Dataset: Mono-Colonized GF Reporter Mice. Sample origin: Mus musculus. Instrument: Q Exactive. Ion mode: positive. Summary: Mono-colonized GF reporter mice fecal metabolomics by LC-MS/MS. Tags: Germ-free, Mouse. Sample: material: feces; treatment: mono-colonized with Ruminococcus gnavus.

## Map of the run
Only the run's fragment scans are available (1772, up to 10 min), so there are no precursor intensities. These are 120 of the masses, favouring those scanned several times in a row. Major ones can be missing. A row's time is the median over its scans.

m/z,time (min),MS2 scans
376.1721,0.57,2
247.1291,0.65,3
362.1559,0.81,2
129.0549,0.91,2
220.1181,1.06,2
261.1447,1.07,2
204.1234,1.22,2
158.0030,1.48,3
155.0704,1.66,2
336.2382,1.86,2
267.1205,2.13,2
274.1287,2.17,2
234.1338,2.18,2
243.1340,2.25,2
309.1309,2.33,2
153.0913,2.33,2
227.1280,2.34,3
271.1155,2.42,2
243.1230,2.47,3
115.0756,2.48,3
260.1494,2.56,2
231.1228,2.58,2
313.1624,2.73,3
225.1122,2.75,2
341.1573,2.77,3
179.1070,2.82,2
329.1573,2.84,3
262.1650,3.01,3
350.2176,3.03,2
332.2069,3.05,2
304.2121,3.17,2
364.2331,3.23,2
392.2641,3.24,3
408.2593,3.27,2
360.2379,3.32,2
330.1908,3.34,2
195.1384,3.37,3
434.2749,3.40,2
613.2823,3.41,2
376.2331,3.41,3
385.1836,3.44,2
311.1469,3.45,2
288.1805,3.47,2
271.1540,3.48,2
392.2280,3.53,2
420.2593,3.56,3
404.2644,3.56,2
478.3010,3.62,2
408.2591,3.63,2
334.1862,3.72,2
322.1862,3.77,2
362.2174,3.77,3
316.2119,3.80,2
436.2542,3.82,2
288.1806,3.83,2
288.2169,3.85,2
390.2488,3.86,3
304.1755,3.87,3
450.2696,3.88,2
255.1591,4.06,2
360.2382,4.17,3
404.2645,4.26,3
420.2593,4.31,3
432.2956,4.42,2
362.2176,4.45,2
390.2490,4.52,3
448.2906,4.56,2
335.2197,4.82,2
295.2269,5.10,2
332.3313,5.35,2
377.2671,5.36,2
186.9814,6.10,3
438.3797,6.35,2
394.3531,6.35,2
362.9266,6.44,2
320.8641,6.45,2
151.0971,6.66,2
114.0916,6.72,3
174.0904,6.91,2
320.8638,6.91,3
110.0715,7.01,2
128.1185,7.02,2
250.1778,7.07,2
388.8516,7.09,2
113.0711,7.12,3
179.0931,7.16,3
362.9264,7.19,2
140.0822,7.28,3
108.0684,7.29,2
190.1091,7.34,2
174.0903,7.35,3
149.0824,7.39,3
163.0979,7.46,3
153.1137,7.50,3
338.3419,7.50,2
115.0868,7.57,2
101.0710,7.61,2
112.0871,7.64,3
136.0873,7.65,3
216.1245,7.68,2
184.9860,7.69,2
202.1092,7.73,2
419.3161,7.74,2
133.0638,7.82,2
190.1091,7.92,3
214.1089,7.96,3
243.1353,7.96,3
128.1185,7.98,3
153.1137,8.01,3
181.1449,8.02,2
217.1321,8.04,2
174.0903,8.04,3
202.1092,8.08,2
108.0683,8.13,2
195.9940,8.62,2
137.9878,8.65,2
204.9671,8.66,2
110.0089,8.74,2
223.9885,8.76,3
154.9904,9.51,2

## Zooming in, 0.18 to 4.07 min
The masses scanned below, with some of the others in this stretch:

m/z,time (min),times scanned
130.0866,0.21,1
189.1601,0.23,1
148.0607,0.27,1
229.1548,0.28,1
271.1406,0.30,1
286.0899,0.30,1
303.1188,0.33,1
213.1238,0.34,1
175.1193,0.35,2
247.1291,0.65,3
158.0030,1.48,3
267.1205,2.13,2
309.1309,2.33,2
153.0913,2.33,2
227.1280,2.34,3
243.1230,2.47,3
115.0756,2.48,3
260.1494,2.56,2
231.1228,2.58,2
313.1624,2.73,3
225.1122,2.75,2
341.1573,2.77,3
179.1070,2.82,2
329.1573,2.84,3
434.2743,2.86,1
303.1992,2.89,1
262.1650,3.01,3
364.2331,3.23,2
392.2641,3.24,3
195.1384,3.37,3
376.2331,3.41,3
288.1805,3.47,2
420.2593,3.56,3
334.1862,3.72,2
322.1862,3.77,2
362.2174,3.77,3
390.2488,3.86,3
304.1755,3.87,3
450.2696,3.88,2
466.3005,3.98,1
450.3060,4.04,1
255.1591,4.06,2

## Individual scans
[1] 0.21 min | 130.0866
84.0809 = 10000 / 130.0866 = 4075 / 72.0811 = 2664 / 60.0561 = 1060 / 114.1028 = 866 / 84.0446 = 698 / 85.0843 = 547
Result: C6H12NO2+; most likely C6H11NO2 as [M+H]+. No structure assigned. Likely class: Carboxylic acids and derivatives.
Fragment ions:
- 72.0811 C4H10N+ (C2H2O2 lost)
- 84.0446 C4H6NO+ (C2H6O lost)
- 84.0809 C5H10N+ (CH2O2 lost)
- 130.0866 C6H12NO2+ (precursor)
Candidates for C6H11NO2 [M+H]+, with the chance of each:
- Pipecolic acid, O=C(O)C1CCCCN1, p=31%
- not listed, p=69%

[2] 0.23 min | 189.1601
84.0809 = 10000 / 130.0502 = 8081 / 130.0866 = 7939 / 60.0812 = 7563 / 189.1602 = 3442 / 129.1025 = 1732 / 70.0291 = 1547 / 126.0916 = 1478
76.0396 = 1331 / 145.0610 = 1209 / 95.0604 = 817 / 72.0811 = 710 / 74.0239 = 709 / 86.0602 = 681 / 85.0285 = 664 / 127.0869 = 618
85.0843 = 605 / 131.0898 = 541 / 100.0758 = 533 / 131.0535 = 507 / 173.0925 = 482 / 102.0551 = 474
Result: The ion is C9H21N2O2+.
Fragment ions:
- 60.0812 C3H10N+
- 70.0291 C3H4NO+
- 72.0811 C4H10N+
- 74.0239 C2H4NO2+
- 76.0396 C2H6NO2+
- 84.0809 C5H10N+
- 85.0285 C4H5O2+
- 86.0602 C4H8NO+
- 95.0604 C5H7N2+
- 100.0758 C5H10NO+ (C4H11NO lost)
- 102.0551 C4H8NO2+ (C5H13N lost)
- 126.0916 C7H12NO+
- 127.0869 C6H11N2O+
- 129.1025 C6H13N2O+ (C3H8O lost)
- 130.0866 C6H12NO2+ (C3H9N lost)
- 189.1602 C9H21N2O2+ (precursor)

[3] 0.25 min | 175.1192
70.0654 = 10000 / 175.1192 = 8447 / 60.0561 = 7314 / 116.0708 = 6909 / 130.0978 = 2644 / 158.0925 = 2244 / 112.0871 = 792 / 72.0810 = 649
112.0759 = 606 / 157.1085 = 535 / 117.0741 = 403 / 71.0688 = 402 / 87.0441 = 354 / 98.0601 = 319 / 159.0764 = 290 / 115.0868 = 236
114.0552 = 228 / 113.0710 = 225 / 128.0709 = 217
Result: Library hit: Arginine; C6H14N4O2; [M+H]+; N=C(N)NCCCC(N)C(=O)O. Isomers are not excluded.
Fragment ions:
- 70.0654 C4H8N+
- 72.0810 C4H10N+
- 112.0871 C5H10N3+ (CH5NO2 lost)
- 113.0710 C5H9N2O+ (CH6N2O lost)
- 115.0868 C5H11N2O+ (CH4N2O lost)
- 116.0708 C5H10NO2+ from *CCCC(N)C(=O)O
- 130.0978 C5H12N3O+ (CH3NO lost)
- 157.1085 C6H13N4O+ (H2O lost)
- 158.0925 C6H12N3O2+ (NH3 lost)
- 175.1192 C6H15N4O2+ (precursor)

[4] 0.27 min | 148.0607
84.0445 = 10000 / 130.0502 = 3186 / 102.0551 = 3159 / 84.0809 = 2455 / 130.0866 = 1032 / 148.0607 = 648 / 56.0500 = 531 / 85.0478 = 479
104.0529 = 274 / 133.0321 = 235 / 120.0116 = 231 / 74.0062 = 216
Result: Level 2: glutamic acid | C5H9NO4 | [M+H]+ | NC(CCC(=O)O)C(=O)O.
Fragment ions:
- 56.0500 C3H6N+ (C2H4O4 lost)
- 84.0445 C4H6NO+ (CH2O2 + H2O lost)
- 102.0551 C4H8NO2+ (CH2O2 lost)
- 130.0502 C5H8NO3+ (H2O lost)
- 148.0607 C5H10NO4+ (precursor)

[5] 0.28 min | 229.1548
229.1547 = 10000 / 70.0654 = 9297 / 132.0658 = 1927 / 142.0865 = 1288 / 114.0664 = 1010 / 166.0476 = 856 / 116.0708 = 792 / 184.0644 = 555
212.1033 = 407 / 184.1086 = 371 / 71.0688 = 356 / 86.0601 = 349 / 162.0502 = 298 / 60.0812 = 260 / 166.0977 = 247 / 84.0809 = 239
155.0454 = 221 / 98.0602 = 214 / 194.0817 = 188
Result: The ion is C11H21N2O3+.
Fragment ions:
- 70.0654 C4H8N+
- 116.0708 C5H10NO2+
- 132.0658 C5H10NO3+ (C6H11N lost)
- 142.0865 C7H12NO2+ (C4H9NO lost)
- 229.1547 C11H21N2O3+ (precursor)
Candidates for C11H20N2O3 [M]+, with the chance of each:
- Tmap, CC(C(=O)N1CCCC1C(=O)[O-])[N+](C)(C)C, p=11%
- not listed, p=89%

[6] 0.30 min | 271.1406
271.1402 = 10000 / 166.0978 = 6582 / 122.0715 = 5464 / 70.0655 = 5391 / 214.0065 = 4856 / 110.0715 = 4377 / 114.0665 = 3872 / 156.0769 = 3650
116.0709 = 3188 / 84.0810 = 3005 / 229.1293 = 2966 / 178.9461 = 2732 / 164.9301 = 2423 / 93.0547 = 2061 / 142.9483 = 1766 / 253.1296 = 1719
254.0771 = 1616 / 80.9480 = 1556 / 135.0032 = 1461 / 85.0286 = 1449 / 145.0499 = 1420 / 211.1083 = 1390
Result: Level 4: C11H18N4O4 | [M+H]+.
Fragment ions:
- 70.0655 C4H8N+
- 84.0810 C5H10N+
- 85.0286 C4H5O2+
- 93.0547 C3H9O3+
- 110.0715 C5H8N3+
- 114.0665 C4H8N3O+
- 116.0709 C5H10NO2+
- 122.0715 C6H8N3+
- 145.0499 C6H9O4+
- 156.0769 C6H10N3O2+
- 166.0978 C8H12N3O+
- 211.1083 C10H15N2O3+ (CH4N2O lost)
- 229.1293 C9H17N4O3+ (C2H2O lost)
- 253.1296 C11H17N4O3+ (H2O lost)
- 271.1402 C11H19N4O4+ (precursor)

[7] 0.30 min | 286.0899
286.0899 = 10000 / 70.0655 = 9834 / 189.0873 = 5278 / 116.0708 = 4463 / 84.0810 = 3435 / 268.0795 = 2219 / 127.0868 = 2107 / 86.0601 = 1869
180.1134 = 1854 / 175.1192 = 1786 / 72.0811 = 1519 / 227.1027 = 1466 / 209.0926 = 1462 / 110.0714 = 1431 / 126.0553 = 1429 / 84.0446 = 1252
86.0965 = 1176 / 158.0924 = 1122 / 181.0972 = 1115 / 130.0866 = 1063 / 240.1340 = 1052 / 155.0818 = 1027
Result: Formula candidates: C8H20N3O4S2+, score 0.23. Losses from the precursor: H2O to 268.0795. Small ions: 155.0818 C7H11N2O2+, 130.0866 C6H12NO2+, 127.0868 C6H11N2O+, 126.0553 C6H8NO2+, 116.0708 C5H10NO2+, 110.0714 C5H8N3+, 86.0965 C5H12N+, 86.0601 C4H8NO+, 84.0810 C5H10N+, 84.0446 C4H6NO+, 72.0811 C4H10N+, 70.0655 C4H8N+.

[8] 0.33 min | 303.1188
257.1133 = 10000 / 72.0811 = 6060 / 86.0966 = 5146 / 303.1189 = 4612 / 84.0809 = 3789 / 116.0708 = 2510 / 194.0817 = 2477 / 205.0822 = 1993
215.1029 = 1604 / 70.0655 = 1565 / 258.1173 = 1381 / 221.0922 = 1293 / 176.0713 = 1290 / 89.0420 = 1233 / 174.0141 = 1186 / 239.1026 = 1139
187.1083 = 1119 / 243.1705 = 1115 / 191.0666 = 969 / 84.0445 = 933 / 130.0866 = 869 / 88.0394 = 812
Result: C12H19N2O7+; most likely C12H18N2O7 as [M+H]+. No structure assigned.
Fragment ions:
- 70.0655 C4H8N+
- 72.0811 C4H10N+
- 84.0445 C4H6NO+
- 84.0809 C5H10N+
- 86.0966 C5H12N+
- 88.0394 C3H6NO2+
- 116.0708 C5H10NO2+
- 130.0866 C6H12NO2+
- 176.0713 C10H10NO2+
- 187.1083 C8H15N2O3+
- 191.0666 C6H11N2O5+
- 194.0817 C10H12NO3+
- 205.0822 C7H13N2O5+ (C5H6O2 lost)
- 215.1029 C9H15N2O4+ (C3H4O3 lost)
- 221.0922 C11H13N2O3+
- 239.1026 C11H15N2O4+ (CH2O2 + H2O lost)
- 257.1133 C11H17N2O5+ (CH2O2 lost)
- 303.1189 C12H19N2O7+ (precursor)

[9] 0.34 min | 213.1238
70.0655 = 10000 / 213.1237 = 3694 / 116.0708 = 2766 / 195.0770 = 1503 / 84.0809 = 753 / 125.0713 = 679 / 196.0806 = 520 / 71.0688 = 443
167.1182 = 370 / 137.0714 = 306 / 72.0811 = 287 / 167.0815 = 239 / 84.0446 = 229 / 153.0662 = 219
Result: The ion is C10H17N2O3+.
Fragment ions:
- 70.0655 C4H8N+
- 84.0809 C5H10N+
- 116.0708 C5H10NO2+ (C5H7NO lost)
- 125.0713 C6H9N2O+ (C4H8O2 lost)
- 213.1237 C10H17N2O3+ (precursor)

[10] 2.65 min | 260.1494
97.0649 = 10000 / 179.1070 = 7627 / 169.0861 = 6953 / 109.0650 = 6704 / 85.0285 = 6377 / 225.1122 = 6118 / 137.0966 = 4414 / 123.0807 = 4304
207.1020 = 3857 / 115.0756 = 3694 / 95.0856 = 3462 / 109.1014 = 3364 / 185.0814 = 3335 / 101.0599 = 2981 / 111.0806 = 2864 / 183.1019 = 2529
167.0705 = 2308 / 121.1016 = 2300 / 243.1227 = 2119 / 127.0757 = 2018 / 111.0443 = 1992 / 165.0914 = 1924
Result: acylcarnitine; CAR 5:1;O; C12H21NO5; [M+H]+. The places of the oxygens and of any double bond are not determined.
Fragment ions:
- 85.0285 C4H5O2+
- 95.0856 C7H11+
- 97.0649 C6H9O+
- 101.0599 C5H9O2+
- 109.0650 C7H9O+
- 109.1014 C8H13+
- 111.0443 C6H7O2+
- 111.0806 C7H11O+
- 115.0756 C6H11O2+
- 121.1016 C9H13+
- 127.0757 C7H11O2+
- 137.0966 C9H13O+
- 165.0914 C10H13O2+
- 167.0705 C9H11O3+
- 169.0861 C9H13O3+ (C3H9NO2 lost)
- 179.1070 C11H15O2+
- 183.1019 C10H15O3+ (C2H7NO2 lost)
- 185.0814 C9H13O4+ (C3H9NO lost)
- 207.1020 C12H15O3+ (2 H2O + NH3 lost)
- 225.1122 C12H17O4+ (H2O + NH3 lost)
- 243.1227 C12H19O5+ (NH3 lost)

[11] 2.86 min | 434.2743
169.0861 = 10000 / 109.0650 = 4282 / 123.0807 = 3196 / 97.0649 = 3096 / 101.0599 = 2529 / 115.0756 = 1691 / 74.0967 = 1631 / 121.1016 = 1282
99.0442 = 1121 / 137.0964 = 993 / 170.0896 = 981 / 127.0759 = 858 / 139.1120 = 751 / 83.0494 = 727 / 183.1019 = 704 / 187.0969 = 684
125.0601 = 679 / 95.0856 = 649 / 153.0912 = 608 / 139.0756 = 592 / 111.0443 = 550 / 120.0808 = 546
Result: C21H40NO8+; most likely C21H36O8 as [M+NH4]+. No structure assigned.
Fragment ions:
- 83.0494 C5H7O+
- 95.0856 C7H11+
- 97.0649 C6H9O+
- 99.0442 C5H7O2+
- 101.0599 C5H9O2+
- 109.0650 C7H9O+
- 111.0443 C6H7O2+
- 115.0756 C6H11O2+
- 121.1016 C9H13+
- 125.0601 C7H9O2+
- 127.0759 C7H11O2+
- 137.0964 C9H13O+
- 139.0756 C8H11O2+
- 139.1120 C9H15O+
- 153.0912 C9H13O2+
- 169.0861 C9H13O3+
- 183.1019 C10H15O3+
- 187.0969 C9H15O4+

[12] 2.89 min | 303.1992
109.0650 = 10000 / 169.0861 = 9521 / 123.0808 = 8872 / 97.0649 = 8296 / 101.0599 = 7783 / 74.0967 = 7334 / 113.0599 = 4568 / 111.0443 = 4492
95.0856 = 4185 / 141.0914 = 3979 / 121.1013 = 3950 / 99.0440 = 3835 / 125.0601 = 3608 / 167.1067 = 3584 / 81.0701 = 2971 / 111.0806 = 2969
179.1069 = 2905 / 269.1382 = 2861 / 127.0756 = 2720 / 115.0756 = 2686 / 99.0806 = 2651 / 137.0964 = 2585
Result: Small ions: 141.0914 C8H13O2+, 127.0756 C7H11O2+, 115.0756 C6H11O2+, 113.0599 C6H9O2+, 111.0806 C7H11O+, 101.0599 C5H9O2+, 99.0806 C6H11O+, 99.0440 C5H7O2+, 97.0649 C6H9O+, 95.0856 C7H11+, 81.0701 C6H9+, 74.0967 C4H12N+.

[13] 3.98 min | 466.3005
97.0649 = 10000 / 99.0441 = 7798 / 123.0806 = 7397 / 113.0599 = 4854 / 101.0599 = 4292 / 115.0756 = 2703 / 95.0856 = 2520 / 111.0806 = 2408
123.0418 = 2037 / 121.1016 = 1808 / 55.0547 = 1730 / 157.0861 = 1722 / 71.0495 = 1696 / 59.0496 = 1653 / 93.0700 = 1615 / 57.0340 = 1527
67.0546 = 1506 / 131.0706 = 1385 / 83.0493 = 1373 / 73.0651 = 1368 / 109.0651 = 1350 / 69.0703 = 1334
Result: C22H44NO9+; most likely C22H40O9 as [M+NH4]+. No structure assigned.
Fragment ions:
- 55.0547 C4H7+
- 57.0340 C3H5O+
- 59.0496 C3H7O+
- 67.0546 C5H7+
- 69.0703 C5H9+
- 71.0495 C4H7O+
- 73.0651 C4H9O+
- 83.0493 C5H7O+
- 93.0700 C7H9+
- 95.0856 C7H11+
- 97.0649 C6H9O+
- 99.0441 C5H7O2+
- 101.0599 C5H9O2+
- 109.0651 C7H9O+
- 111.0806 C7H11O+
- 113.0599 C6H9O2+
- 115.0756 C6H11O2+
- 121.1016 C9H13+
- 131.0706 C6H11O3+
- 157.0861 C8H13O3+

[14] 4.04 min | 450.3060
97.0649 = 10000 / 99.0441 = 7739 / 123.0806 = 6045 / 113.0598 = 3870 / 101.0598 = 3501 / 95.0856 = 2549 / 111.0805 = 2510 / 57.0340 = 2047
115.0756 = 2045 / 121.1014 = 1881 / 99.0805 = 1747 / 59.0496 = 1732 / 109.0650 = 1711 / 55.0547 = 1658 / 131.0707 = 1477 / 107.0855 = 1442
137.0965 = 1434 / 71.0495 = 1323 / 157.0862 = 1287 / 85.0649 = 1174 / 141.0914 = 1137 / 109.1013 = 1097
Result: Formula candidates: C22H44NO8+, score 0.81; C26H44NO3S+, score 0.16. If C22H44NO8+: fragment formulas: 157.0862 C8H13O3+, 141.0914 C8H13O2+, 137.0965 C9H13O+, 131.0707 C6H11O3+, 121.1014 C9H13+, 115.0756 C6H11O2+, 113.0598 C6H9O2+, 111.0805 C7H11O+, 109.1013 C8H13+, 109.0650 C7H9O+, 107.0855 C8H11+, 101.0598 C5H9O2+, 99.0805 C6H11O+, 99.0441 C5H7O2+, 97.0649 C6H9O+, 95.0856 C7H11+, 85.0649 C5H9O+, 71.0495 C4H7O+, 59.0496 C3H7O+, 57.0340 C3H5O+, 55.0547 C4H7+.

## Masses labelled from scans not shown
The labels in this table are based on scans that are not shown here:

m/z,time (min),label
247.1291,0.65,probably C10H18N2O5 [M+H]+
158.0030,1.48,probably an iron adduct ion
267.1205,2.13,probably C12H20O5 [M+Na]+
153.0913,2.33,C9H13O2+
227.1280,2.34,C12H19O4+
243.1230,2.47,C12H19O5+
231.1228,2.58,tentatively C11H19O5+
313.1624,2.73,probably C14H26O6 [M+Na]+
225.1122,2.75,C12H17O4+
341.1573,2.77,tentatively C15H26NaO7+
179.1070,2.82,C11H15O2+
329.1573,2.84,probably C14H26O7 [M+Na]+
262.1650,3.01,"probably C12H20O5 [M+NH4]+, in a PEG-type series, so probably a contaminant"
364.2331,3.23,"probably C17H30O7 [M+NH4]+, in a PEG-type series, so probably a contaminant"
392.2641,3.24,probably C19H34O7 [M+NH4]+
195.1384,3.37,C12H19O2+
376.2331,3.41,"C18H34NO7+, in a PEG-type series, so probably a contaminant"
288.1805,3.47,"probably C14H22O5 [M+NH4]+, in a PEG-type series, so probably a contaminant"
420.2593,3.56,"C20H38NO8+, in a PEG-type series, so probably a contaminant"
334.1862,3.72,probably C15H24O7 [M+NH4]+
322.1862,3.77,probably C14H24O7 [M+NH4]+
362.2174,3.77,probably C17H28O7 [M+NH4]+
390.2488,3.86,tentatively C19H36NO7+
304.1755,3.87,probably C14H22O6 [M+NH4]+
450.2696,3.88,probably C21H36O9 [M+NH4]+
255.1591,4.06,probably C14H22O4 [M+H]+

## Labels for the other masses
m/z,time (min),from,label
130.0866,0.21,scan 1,probably C6H11NO2 [M+H]+
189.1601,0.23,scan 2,C9H21N2O2+
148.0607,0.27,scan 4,"putatively glutamic acid, C5H9NO4 [M+H]+"
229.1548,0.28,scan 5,C11H21N2O3+
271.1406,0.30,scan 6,probably C11H18N4O4 [M+H]+
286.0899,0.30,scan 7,no label
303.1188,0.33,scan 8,probably C12H18N2O7 [M+H]+
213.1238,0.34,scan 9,C10H17N2O3+
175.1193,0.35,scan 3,"putatively Arginine, C6H14N4O2 [M+H]+"
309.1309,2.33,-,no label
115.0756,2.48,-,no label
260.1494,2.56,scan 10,"CAR 5:1;O, C12H21NO5 [M+H]+"
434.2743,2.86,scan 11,probably C21H36O8 [M+NH4]+
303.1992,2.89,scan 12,no label
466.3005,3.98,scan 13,probably C22H40O9 [M+NH4]+
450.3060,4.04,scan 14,no label